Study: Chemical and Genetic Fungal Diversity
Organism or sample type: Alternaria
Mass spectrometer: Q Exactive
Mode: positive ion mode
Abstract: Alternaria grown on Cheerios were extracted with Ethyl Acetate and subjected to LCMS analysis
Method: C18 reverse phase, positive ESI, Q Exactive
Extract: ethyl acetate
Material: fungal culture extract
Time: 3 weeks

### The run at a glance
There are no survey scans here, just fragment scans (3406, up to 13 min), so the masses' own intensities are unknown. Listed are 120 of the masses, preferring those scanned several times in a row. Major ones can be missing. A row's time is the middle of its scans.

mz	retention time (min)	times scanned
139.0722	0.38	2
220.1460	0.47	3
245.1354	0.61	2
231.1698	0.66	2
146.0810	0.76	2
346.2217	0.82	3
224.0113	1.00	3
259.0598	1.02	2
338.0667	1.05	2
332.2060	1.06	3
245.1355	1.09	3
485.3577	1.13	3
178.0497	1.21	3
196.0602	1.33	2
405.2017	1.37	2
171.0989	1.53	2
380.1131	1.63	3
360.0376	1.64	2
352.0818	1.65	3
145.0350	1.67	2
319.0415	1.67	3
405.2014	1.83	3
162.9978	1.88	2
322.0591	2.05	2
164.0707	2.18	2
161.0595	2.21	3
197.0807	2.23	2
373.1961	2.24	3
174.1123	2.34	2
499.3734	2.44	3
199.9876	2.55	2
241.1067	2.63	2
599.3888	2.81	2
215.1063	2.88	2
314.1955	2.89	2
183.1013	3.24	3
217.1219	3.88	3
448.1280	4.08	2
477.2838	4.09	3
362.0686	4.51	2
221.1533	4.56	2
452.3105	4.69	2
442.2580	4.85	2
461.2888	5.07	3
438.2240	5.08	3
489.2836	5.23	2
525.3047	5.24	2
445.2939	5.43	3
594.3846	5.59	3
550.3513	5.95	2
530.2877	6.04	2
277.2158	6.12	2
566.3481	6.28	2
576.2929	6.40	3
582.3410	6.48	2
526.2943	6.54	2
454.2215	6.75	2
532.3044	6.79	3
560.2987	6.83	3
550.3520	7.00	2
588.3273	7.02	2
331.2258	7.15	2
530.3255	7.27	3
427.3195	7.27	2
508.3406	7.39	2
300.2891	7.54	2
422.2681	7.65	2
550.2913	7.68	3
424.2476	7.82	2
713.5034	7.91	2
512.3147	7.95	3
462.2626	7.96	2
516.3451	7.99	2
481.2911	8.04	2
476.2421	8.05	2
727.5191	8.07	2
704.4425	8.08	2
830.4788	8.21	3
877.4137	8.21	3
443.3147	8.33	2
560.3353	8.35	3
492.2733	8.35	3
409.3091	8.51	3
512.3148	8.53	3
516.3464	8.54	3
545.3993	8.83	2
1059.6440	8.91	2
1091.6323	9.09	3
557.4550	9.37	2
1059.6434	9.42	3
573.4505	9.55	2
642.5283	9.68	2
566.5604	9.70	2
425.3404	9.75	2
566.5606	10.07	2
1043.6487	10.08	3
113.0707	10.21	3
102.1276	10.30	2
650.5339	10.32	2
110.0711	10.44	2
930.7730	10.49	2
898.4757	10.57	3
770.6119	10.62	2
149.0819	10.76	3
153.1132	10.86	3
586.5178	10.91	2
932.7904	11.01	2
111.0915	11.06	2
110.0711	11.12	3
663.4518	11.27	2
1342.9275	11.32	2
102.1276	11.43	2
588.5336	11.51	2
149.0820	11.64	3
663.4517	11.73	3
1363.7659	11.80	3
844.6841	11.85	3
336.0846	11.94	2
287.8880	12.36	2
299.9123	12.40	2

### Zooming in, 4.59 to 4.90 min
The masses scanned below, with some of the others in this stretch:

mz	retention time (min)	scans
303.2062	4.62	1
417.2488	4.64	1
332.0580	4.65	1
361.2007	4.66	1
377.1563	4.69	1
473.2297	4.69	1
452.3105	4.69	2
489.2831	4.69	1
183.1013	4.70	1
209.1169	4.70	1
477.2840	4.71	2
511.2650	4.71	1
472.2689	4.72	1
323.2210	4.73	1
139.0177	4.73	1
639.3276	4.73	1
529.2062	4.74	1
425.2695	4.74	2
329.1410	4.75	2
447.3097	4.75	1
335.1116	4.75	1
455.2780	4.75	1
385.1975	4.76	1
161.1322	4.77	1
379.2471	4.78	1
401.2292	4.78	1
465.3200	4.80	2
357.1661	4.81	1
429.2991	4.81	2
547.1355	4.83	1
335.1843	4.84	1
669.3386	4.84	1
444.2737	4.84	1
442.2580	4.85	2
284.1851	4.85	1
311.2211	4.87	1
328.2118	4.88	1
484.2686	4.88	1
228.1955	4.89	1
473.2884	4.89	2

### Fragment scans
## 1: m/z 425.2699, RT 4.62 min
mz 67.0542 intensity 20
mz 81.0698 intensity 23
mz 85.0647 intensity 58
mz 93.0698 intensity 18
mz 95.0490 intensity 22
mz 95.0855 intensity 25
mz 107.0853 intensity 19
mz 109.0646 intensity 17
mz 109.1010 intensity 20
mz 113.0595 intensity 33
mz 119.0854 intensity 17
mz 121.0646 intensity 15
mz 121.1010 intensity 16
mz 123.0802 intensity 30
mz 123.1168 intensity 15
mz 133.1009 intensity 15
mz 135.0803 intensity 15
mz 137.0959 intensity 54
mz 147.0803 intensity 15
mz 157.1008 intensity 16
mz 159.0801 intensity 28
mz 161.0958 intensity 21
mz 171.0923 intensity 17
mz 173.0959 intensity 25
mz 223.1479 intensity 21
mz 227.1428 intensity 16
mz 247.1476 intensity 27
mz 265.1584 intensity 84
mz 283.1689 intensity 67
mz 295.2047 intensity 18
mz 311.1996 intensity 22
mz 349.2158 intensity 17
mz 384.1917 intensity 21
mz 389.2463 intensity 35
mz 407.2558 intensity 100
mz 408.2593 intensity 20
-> Low-mass fragments fit 157.1008 C12H13+, 137.0959 C9H13O+, 135.0803 C9H11O+, 133.1009 C10H13+, 123.1168 C9H15+, 123.0802 C8H11O+, 121.0646 C8H9O+, 119.0854 C9H11+, 113.0595 C6H9O2+, 109.1010 C8H13+, 109.0646 C7H9O+, 107.0853 C8H11+, 95.0855 C7H11+, 95.0490 C6H7O+, 93.0698 C7H9+, 85.0647 C5H9O+, 81.0698 C6H9+, 67.0542 C5H7+. No confident formula. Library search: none.

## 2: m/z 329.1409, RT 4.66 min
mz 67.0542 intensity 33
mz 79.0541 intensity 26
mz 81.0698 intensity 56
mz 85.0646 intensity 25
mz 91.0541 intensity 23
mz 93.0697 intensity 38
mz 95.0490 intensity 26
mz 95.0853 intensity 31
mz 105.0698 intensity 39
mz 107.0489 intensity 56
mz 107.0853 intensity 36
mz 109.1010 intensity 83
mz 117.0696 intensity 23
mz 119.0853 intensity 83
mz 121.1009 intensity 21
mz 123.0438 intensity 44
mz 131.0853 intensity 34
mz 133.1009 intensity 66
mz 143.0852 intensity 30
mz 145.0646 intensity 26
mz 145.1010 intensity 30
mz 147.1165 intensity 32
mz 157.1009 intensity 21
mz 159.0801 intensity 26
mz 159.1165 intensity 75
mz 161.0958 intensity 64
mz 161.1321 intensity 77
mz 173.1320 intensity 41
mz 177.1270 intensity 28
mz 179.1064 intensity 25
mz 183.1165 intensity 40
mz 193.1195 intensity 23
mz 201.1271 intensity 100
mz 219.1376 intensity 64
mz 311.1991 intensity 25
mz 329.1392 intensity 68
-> Formula candidates: C16H25O5S+ 0.73; C19H22ClN2O+ 0.27. If C16H25O5S+: fragment formulas: 219.1376 C14H19O2+, 201.1271 C14H17O+, 183.1165 C14H15+, 179.1064 C11H15O2+, 177.1270 C12H17O+, 173.1320 C13H17+, 161.1321 C12H17+, 161.0958 C11H13O+, 159.1165 C12H15+, 159.0801 C11H11O+, 157.1009 C12H13+, 147.1165 C11H15+, 145.1010 C11H13+, 145.0646 C10H9O+, 143.0852 C11H11+, 133.1009 C10H13+, 131.0853 C10H11+, 123.0438 C7H7O2+, 119.0853 C9H11+, 117.0696 C9H9+, 109.1010 C8H13+, 107.0853 C8H11+, 107.0489 C7H7O+, 105.0698 C8H9+, 95.0853 C7H11+, 95.0490 C6H7O+, 93.0697 C7H9+, 91.0541 C7H7+, 85.0646 C5H9O+, 81.0698 C6H9+, 79.0541 C6H7+, 67.0542 C5H7+. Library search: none.

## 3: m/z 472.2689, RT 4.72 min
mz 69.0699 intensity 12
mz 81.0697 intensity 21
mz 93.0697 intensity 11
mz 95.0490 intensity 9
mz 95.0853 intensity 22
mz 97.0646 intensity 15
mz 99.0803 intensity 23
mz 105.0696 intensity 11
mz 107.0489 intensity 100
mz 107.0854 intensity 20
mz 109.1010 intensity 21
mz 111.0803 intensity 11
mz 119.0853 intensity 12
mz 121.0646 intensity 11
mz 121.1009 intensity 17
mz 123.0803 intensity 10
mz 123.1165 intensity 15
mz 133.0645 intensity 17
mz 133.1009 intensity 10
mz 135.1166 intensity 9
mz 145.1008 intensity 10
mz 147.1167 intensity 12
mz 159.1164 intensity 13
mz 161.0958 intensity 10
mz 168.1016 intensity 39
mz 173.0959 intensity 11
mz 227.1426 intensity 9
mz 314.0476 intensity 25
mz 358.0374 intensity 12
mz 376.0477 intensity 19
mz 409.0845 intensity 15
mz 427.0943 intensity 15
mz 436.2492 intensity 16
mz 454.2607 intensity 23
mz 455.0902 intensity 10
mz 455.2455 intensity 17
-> The ion is C27H38NO6+. A better scan would help confirm this. Estimated probability 0.93.
Assigned peaks:
436.2492 = C27H34NO4+ (2 H2O lost)
227.1426 = C16H19O+
173.0959 = C12H13O+
168.1016 = C9H14NO2+
161.0958 = C11H13O+
159.1164 = C12H15+
147.1167 = C11H15+
145.1008 = C11H13+
135.1166 = C10H15+
133.1009 = C10H13+
133.0645 = C9H9O+
123.1165 = C9H15+
123.0803 = C8H11O+
121.0646 = C8H9O+
119.0853 = C9H11+
111.0803 = C7H11O+
109.1010 = C8H13+
107.0854 = C8H11+
107.0489 = C7H7O+
105.0696 = C8H9+
99.0803 = C6H11O+
97.0646 = C6H9O+
95.0853 = C7H11+
95.0490 = C6H7O+
93.0697 = C7H9+
81.0697 = C6H9+
69.0699 = C5H9+

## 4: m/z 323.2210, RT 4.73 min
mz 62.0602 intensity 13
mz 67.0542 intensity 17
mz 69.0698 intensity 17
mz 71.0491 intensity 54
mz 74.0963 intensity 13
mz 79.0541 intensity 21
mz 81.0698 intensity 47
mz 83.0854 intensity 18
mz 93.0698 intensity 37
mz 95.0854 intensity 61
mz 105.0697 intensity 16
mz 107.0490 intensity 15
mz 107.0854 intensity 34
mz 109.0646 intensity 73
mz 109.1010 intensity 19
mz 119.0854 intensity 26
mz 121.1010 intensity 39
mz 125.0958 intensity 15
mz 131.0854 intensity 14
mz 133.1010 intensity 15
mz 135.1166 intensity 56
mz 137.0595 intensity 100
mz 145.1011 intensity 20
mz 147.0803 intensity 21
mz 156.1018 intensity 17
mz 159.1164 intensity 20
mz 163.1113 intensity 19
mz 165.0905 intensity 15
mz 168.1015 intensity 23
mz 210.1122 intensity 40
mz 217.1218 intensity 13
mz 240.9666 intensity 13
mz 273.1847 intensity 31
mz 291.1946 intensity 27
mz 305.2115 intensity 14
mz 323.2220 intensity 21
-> The ion is C19H31O4+. Estimated probability 1.00.
Assigned peaks:
323.2220 = C19H31O4+ (precursor)
305.2115 = C19H29O3+ (H2O lost)
291.1946 = C18H27O3+ (CH4O lost)
273.1847 = C18H25O2+
165.0905 = C10H13O2+ (C9H18O2 lost)
163.1113 = C11H15O+ (C8H16O3 lost)
159.1164 = C12H15+ (C7H16O4 lost)
147.0803 = C10H11O+ (C9H20O3 lost)
145.1011 = C11H13+ (C8H18O4 lost)
137.0595 = C8H9O2+ (C11H22O2 lost)
135.1166 = C10H15+ (C9H16O4 lost)
133.1010 = C10H13+ (C9H18O4 lost)
131.0854 = C10H11+ (C9H20O4 lost)
125.0958 = C8H13O+ (C11H18O3 lost)
119.0854 = C9H11+
109.1010 = C8H13+
109.0646 = C7H9O+
107.0854 = C8H11+
107.0490 = C7H7O+
105.0697 = C8H9+
95.0854 = C7H11+
93.0698 = C7H9+
83.0854 = C6H11+
81.0698 = C6H9+
79.0541 = C6H7+
71.0491 = C4H7O+
69.0698 = C5H9+
67.0542 = C5H7+

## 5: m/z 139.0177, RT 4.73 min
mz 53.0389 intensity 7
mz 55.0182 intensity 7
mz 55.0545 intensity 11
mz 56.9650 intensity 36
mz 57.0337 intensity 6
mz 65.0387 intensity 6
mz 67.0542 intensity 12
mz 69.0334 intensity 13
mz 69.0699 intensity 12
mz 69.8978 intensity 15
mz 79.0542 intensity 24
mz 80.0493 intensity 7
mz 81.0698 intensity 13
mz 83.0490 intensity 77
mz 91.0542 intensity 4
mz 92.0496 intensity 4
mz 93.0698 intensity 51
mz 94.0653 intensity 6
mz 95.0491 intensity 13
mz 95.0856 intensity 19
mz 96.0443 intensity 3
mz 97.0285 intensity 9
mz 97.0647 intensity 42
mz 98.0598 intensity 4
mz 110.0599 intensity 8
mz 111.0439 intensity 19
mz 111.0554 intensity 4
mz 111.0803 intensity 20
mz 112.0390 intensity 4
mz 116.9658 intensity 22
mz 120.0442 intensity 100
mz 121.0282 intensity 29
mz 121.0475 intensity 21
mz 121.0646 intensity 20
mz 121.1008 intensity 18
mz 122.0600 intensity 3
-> Probably not a sample metabolite as such: calcium adduct ion, CaC4H7N2O+. A better scan would help confirm this. Estimated probability 0.77.

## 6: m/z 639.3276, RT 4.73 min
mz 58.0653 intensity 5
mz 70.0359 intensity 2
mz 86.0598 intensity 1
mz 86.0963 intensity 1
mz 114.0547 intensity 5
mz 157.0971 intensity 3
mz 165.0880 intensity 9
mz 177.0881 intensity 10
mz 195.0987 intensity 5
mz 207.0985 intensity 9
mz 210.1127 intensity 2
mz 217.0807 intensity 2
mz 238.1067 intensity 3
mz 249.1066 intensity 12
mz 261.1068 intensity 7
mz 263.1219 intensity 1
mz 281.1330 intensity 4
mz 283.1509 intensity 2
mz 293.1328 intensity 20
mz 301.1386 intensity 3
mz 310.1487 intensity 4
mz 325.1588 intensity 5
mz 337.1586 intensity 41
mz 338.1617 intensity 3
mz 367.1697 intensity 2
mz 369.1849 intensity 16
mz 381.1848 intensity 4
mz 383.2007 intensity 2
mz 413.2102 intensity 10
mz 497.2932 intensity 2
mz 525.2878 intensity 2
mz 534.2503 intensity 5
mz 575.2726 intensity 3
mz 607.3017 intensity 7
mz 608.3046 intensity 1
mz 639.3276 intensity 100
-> Neutral losses: CH4O to 607.3017. Low-mass fragments fit 157.0971 C7H13N2O2+, 114.0547 C5H8NO2+, 58.0653 C3H8N+. No confident formula. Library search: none.

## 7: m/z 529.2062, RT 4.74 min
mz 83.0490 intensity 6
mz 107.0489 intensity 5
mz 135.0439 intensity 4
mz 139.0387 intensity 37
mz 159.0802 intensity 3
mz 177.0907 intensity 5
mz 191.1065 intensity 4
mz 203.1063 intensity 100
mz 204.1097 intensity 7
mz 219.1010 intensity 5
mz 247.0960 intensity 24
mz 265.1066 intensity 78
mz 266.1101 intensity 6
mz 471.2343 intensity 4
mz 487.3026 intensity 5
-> The ion is C28H33O10+. Estimated probability 0.99.
Assigned peaks:
265.1066 = C14H17O5+
247.0960 = C14H15O4+
219.1010 = C13H15O3+
203.1063 = C13H15O2+
177.0907 = C11H13O2+
139.0387 = C7H7O3+
107.0489 = C7H7O+
83.0490 = C5H7O+

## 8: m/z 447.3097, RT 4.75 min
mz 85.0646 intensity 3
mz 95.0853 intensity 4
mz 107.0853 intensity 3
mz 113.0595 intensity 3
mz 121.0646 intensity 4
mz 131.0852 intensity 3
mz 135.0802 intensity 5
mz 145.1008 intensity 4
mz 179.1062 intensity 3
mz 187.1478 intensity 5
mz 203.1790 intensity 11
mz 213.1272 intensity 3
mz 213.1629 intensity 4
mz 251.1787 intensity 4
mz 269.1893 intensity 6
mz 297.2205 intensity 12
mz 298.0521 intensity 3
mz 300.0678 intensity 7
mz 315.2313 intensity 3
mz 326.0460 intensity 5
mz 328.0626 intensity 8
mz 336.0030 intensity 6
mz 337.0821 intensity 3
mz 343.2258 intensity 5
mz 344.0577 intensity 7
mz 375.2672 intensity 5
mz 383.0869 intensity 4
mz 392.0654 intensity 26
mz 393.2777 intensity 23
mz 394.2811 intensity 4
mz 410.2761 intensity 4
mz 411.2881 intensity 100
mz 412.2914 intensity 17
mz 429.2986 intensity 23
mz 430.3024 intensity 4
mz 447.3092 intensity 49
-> The ion is C27H43O5+. Estimated probability 1.00.
Assigned peaks:
447.3092 = C27H43O5+ (precursor)
429.2986 = C27H41O4+ (H2O lost)
411.2881 = C27H39O3+ (2 H2O lost)
393.2777 = C27H37O2+ (3 H2O lost)
375.2672 = C27H35O+
343.2258 = C22H31O3+ (C5H12O2 lost)
297.2205 = C21H29O+ (C6H14O4 lost)
269.1893 = C19H25O+ (C8H18O4 lost)
213.1629 = C16H21+
203.1790 = C15H23+
187.1478 = C14H19+
135.0802 = C9H11O+

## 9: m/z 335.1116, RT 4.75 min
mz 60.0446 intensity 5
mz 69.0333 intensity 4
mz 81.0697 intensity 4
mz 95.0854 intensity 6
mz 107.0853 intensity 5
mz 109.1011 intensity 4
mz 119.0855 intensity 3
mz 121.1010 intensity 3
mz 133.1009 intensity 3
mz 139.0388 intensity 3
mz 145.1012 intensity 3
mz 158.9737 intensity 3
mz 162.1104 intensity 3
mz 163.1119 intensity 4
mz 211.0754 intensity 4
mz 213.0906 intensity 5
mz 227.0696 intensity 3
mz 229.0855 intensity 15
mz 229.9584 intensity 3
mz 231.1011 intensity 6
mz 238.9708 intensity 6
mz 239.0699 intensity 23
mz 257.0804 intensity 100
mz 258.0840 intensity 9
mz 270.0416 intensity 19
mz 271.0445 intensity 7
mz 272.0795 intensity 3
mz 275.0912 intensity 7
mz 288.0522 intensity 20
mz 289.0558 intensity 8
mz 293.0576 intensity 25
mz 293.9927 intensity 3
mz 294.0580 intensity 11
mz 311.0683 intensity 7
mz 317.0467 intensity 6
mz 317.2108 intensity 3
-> Ion C17H19O7+, likely [M+H]+ of C17H18O7; structure open. Estimated probability 0.95.
Assigned peaks:
275.0912 = C15H15O5+ (C2H4O2 lost)
257.0804 = C15H13O4+ (C2H6O3 lost)
239.0699 = C15H11O3+
231.1011 = C14H15O3+ (C3H4O4 lost)
229.0855 = C14H13O3+ (C3H6O4 lost)
213.0906 = C14H13O2+ (C3H6O5 lost)
163.1119 = C11H15O+ (C6H4O6 lost)
107.0853 = C8H11+
95.0854 = C7H11+

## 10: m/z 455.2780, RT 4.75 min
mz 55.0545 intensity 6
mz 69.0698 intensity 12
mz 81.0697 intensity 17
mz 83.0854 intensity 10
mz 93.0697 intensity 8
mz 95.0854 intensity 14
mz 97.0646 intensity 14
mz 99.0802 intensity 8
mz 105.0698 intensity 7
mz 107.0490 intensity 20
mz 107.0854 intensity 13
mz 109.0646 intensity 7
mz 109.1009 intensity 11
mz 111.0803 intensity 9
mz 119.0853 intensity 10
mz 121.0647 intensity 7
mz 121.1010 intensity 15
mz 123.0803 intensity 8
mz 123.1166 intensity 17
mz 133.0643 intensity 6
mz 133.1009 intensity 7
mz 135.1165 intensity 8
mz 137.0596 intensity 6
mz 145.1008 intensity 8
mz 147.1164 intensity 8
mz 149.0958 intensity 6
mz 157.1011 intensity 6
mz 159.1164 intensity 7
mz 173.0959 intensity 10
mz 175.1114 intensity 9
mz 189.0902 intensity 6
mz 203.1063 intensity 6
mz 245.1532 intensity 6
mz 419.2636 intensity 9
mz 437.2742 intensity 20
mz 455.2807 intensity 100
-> The ion is C28H39O5+. Estimated probability 0.99.
Assigned peaks:
455.2807 = C28H39O5+ (precursor)
245.1532 = C16H21O2+
203.1063 = C13H15O2+
189.0902 = C12H13O2+
175.1114 = C12H15O+
173.0959 = C12H13O+
159.1164 = C12H15+
157.1011 = C12H13+
149.0958 = C10H13O+
147.1164 = C11H15+
145.1008 = C11H13+
137.0596 = C8H9O2+
135.1165 = C10H15+
133.1009 = C10H13+
133.0643 = C9H9O+
123.1166 = C9H15+
123.0803 = C8H11O+
121.0647 = C8H9O+
119.0853 = C9H11+
111.0803 = C7H11O+
109.1009 = C8H13+
109.0646 = C7H9O+
107.0854 = C8H11+
107.0490 = C7H7O+
105.0698 = C8H9+
99.0802 = C6H11O+
97.0646 = C6H9O+
95.0854 = C7H11+
93.0697 = C7H9+
83.0854 = C6H11+
81.0697 = C6H9+
69.0698 = C5H9+
55.0545 = C4H7+

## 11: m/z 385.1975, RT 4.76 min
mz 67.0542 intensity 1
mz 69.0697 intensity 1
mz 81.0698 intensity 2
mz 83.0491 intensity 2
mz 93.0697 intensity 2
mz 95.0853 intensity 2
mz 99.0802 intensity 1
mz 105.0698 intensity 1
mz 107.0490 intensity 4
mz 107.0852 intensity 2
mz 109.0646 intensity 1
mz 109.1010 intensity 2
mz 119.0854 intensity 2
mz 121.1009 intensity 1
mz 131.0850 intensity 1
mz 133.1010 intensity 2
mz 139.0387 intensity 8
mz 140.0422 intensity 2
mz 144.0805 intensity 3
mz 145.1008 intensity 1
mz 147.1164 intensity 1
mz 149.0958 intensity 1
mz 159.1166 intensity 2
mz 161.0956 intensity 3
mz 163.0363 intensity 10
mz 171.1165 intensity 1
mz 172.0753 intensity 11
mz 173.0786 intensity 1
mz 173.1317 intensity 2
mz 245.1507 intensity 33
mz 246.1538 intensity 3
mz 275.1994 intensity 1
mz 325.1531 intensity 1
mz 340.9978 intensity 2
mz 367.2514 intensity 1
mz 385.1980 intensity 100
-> Ion C21H30NaO5+, likely [M+Na]+ of C21H30O5; structure open. Estimated probability 0.89.
Assigned peaks:
385.1980 = C21H30NaO5+ (precursor)
245.1507 = C14H22NaO2+ (C7H8O3 lost)
173.1317 = C13H17+
163.0363 = C7H8NaO3+
161.0956 = C11H13O+
159.1166 = C12H15+
139.0387 = C7H7O3+
133.1010 = C10H13+
119.0854 = C9H11+
109.1010 = C8H13+
107.0852 = C8H11+
107.0490 = C7H7O+
95.0853 = C7H11+
93.0697 = C7H9+
83.0491 = C5H7O+
81.0698 = C6H9+
67.0542 = C5H7+

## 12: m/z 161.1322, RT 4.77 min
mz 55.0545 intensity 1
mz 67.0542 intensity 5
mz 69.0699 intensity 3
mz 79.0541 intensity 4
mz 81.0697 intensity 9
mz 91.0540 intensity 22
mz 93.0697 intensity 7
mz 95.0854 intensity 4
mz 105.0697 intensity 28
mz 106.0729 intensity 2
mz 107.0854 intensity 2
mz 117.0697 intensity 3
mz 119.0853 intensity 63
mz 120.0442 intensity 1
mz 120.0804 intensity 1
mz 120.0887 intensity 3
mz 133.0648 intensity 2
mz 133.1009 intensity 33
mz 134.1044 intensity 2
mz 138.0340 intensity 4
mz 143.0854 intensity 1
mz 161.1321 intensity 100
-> The ion is C12H17+. Estimated probability 0.99.
Assigned peaks:
161.1321 = C12H17+ (precursor)
133.1009 = C10H13+ (C2H4 lost)
119.0853 = C9H11+ (C3H6 lost)
117.0697 = C9H9+ (C3H8 lost)
105.0697 = C8H9+ (C4H8 lost)
95.0854 = C7H11+ (C5H6 lost)
93.0697 = C7H9+ (C5H8 lost)
91.0540 = C7H7+ (C5H10 lost)
81.0697 = C6H9+ (C6H8 lost)
79.0541 = C6H7+ (C6H10 lost)
69.0699 = C5H9+ (C7H8 lost)
67.0542 = C5H7+ (C7H10 lost)

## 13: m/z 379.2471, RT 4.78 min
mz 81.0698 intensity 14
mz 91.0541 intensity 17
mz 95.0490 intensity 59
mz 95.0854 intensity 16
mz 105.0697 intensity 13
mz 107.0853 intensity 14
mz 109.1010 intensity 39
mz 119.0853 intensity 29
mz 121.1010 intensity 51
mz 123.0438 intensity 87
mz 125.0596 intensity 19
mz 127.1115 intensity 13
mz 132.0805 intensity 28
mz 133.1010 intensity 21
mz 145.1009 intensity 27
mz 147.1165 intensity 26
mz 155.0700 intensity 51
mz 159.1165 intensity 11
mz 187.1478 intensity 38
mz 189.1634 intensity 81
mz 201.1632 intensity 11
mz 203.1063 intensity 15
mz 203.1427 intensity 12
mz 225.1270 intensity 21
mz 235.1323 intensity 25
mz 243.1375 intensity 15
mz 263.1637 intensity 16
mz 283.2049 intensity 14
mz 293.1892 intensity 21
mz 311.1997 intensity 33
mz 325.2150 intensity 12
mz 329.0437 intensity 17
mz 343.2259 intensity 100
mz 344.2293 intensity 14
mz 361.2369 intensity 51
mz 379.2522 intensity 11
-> The ion is C22H35O5+. Estimated probability 1.00. Class: Prenol lipids.
Assigned peaks:
361.2369 = C22H33O4+ (H2O lost)
343.2259 = C22H31O3+ (2 H2O lost)
325.2150 = C22H29O2+ (3 H2O lost)
311.1997 = C21H27O2+
293.1892 = C21H25O+
283.2049 = C20H27O+
263.1637 = C16H23O3+ (C6H12O2 lost)
235.1323 = C14H19O3+ (C8H16O2 lost)
203.1427 = C14H19O+ (C8H16O4 lost)
203.1063 = C13H15O2+ (C9H20O3 lost)
201.1632 = C15H21+ (C7H14O5 lost)
189.1634 = C14H21+ (C8H14O5 lost)
187.1478 = C14H19+ (C8H16O5 lost)
159.1165 = C12H15+
155.0700 = C8H11O3+
147.1165 = C11H15+
145.1009 = C11H13+
133.1010 = C10H13+
127.1115 = C8H15O+
125.0596 = C7H9O2+
123.0438 = C7H7O2+
119.0853 = C9H11+
109.1010 = C8H13+
107.0853 = C8H11+
105.0697 = C8H9+
95.0854 = C7H11+
95.0490 = C6H7O+
91.0541 = C7H7+
81.0698 = C6H9+

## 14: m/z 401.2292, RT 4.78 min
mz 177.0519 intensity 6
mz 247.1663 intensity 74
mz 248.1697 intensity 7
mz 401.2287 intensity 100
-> Ion C22H34NaO5+, likely [M+Na]+ of C22H34O5; structure open. Estimated probability 1.00. Class: Prenol lipids.
Assigned peaks:
401.2287 = C22H34NaO5+ (precursor)
247.1663 = C14H24NaO2+ (C8H10O3 lost)
177.0519 = C8H10NaO3+
Possible structures for C22H34O5 [M+Na]+ (probability):
Tricycloalternarene 7b, COC1CCC2=C(CC3C(C(C)CCC(O)C(C)(C)O)=CCC3(C)O2)C1=O: 0.09
Tricycloalternarene 7a, COC1CCC(=O)C2=C1OC1(C)CC=C(C(C)CCC(O)C(C)(C)O)C1C2: 0.07
not listed: 0.84

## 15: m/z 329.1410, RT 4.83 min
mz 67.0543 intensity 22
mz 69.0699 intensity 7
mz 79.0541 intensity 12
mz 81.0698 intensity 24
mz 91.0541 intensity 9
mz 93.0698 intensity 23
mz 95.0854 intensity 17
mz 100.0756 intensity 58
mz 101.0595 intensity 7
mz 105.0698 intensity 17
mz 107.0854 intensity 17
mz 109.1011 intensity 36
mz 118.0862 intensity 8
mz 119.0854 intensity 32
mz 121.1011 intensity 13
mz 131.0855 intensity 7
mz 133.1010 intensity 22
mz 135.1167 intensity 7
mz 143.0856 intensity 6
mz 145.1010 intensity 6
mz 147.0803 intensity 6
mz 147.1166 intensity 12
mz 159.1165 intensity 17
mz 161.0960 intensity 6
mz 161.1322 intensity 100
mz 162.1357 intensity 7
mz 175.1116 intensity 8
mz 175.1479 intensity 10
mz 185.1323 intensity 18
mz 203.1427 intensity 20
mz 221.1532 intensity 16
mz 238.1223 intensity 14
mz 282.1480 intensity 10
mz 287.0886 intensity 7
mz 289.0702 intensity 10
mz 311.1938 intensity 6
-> Low-mass fragments fit 161.1322 C12H17+, 159.1165 C12H15+, 147.1166 C11H15+, 145.1010 C11H13+, 143.0856 C11H11+, 135.1167 C10H15+, 133.1010 C10H13+, 131.0855 C10H11+, 119.0854 C9H11+, 118.0862 C5H12NO2+, 109.1011 C8H13+, 107.0854 C8H11+, 105.0698 C8H9+, 101.0595 C5H9O2+, 100.0756 C5H10NO+, 95.0854 C7H11+, 93.0698 C7H9+, 91.0541 C7H7+, 81.0698 C6H9+, 79.0541 C6H7+, 69.0699 C5H9+, 67.0543 C5H7+. Formula candidates: C19H22ClN2O+ 0.47. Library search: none.

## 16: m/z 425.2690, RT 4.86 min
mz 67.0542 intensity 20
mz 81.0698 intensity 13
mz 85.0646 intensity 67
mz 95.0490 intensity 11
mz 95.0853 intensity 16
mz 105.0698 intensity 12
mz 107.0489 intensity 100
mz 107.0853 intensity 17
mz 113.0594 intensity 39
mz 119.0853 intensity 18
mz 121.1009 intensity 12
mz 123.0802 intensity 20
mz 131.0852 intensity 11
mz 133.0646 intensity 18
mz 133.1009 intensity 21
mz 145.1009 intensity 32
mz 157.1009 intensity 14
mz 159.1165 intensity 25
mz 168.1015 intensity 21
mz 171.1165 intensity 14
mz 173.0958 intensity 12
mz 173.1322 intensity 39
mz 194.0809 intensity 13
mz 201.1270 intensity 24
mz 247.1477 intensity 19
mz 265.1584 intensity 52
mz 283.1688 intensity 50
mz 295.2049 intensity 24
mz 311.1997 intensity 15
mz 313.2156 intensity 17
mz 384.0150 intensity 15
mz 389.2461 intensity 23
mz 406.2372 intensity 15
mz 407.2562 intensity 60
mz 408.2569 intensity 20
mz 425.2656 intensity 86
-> Best ion formula, uncertain: C27H37O4+. A better scan would help confirm this. Estimated probability 0.79.
Assigned peaks:
425.2656 = C27H37O4+ (precursor)
407.2562 = C27H35O3+ (H2O lost)
389.2461 = C27H33O2+ (2 H2O lost)
313.2156 = C21H29O2+ (C6H8O2 lost)
311.1997 = C21H27O2+ (C6H10O2 lost)
295.2049 = C21H27O+ (C6H10O3 lost)
283.1688 = C19H23O2+ (C8H14O2 lost)
265.1584 = C19H21O+ (C8H16O3 lost)
247.1477 = C19H19+ (C8H18O4 lost)
201.1270 = C14H17O+
173.1322 = C13H17+
173.0958 = C12H13O+
171.1165 = C13H15+
159.1165 = C12H15+
157.1009 = C12H13+
145.1009 = C11H13+
133.1009 = C10H13+
133.0646 = C9H9O+
131.0852 = C10H11+
123.0802 = C8H11O+
119.0853 = C9H11+
113.0594 = C6H9O2+
107.0853 = C8H11+
107.0489 = C7H7O+
105.0698 = C8H9+
95.0853 = C7H11+
95.0490 = C6H7O+
85.0646 = C5H9O+
81.0698 = C6H9+
67.0542 = C5H7+

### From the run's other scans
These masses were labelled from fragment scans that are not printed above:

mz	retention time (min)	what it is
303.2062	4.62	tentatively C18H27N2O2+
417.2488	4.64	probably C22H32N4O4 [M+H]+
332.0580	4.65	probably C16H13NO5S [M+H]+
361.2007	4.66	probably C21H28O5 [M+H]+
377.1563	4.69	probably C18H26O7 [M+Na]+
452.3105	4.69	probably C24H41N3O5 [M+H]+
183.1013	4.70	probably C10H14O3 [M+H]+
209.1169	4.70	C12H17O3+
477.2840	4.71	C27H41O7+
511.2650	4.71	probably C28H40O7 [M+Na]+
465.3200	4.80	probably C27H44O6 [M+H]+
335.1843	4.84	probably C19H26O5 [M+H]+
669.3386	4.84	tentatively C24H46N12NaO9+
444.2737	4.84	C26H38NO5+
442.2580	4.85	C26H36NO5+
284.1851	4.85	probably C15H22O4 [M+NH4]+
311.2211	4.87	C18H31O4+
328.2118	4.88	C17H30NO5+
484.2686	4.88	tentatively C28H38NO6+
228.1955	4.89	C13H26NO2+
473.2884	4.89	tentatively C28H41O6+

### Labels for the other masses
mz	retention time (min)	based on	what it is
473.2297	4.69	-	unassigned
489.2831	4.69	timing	probably [M+H]+ of the molecule that gives 511.2650 (C28H40O7)
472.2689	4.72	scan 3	probably C27H38NO6+
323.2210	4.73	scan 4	C19H31O4+
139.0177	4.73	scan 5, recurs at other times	probably a calcium adduct ion (perhaps background, or a peak's tail)
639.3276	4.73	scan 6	unassigned
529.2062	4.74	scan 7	C28H33O10+
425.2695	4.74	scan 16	tentatively C27H37O4+
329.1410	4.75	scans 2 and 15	unassigned
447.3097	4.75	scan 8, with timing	probably [M+H-H2O]+ of the molecule that gives 465.3200 (C27H44O6)
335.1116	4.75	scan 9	probably C17H18O7 [M+H]+
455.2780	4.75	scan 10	C28H39O5+
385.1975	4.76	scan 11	probably C21H30O5 [M+Na]+
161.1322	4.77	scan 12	C12H17+
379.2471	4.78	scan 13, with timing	probably [M+H]+ of the molecule that gives 401.2292 (C22H34O5)
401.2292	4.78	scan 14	probably C22H34O5 [M+Na]+
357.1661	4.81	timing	probably [M+Na]+ of the molecule that gives 335.1843 (C19H26O5)
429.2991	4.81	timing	probably [M+H-2H2O]+ of the molecule that gives 465.3200 (C27H44O6)
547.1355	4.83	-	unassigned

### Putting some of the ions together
- At 4.71 min, 2 masses probably come from one molecule, C28H40O7: 511.2650 [M+Na]+ and 489.2831 [M+H]+.
- At 4.78 min, 2 masses probably come from one molecule, C22H34O5: 401.2292 [M+Na]+ and 379.2471 [M+H]+.
- At 4.80 min, 3 masses probably come from one molecule, C27H44O6: 465.3200 [M+H]+, 447.3097 [M+H-H2O]+ and 429.2991 [M+H-2H2O]+.
- At 4.84 min, 2 masses probably come from one molecule, C19H26O5: 335.1843 [M+H]+ and 357.1661 [M+Na]+.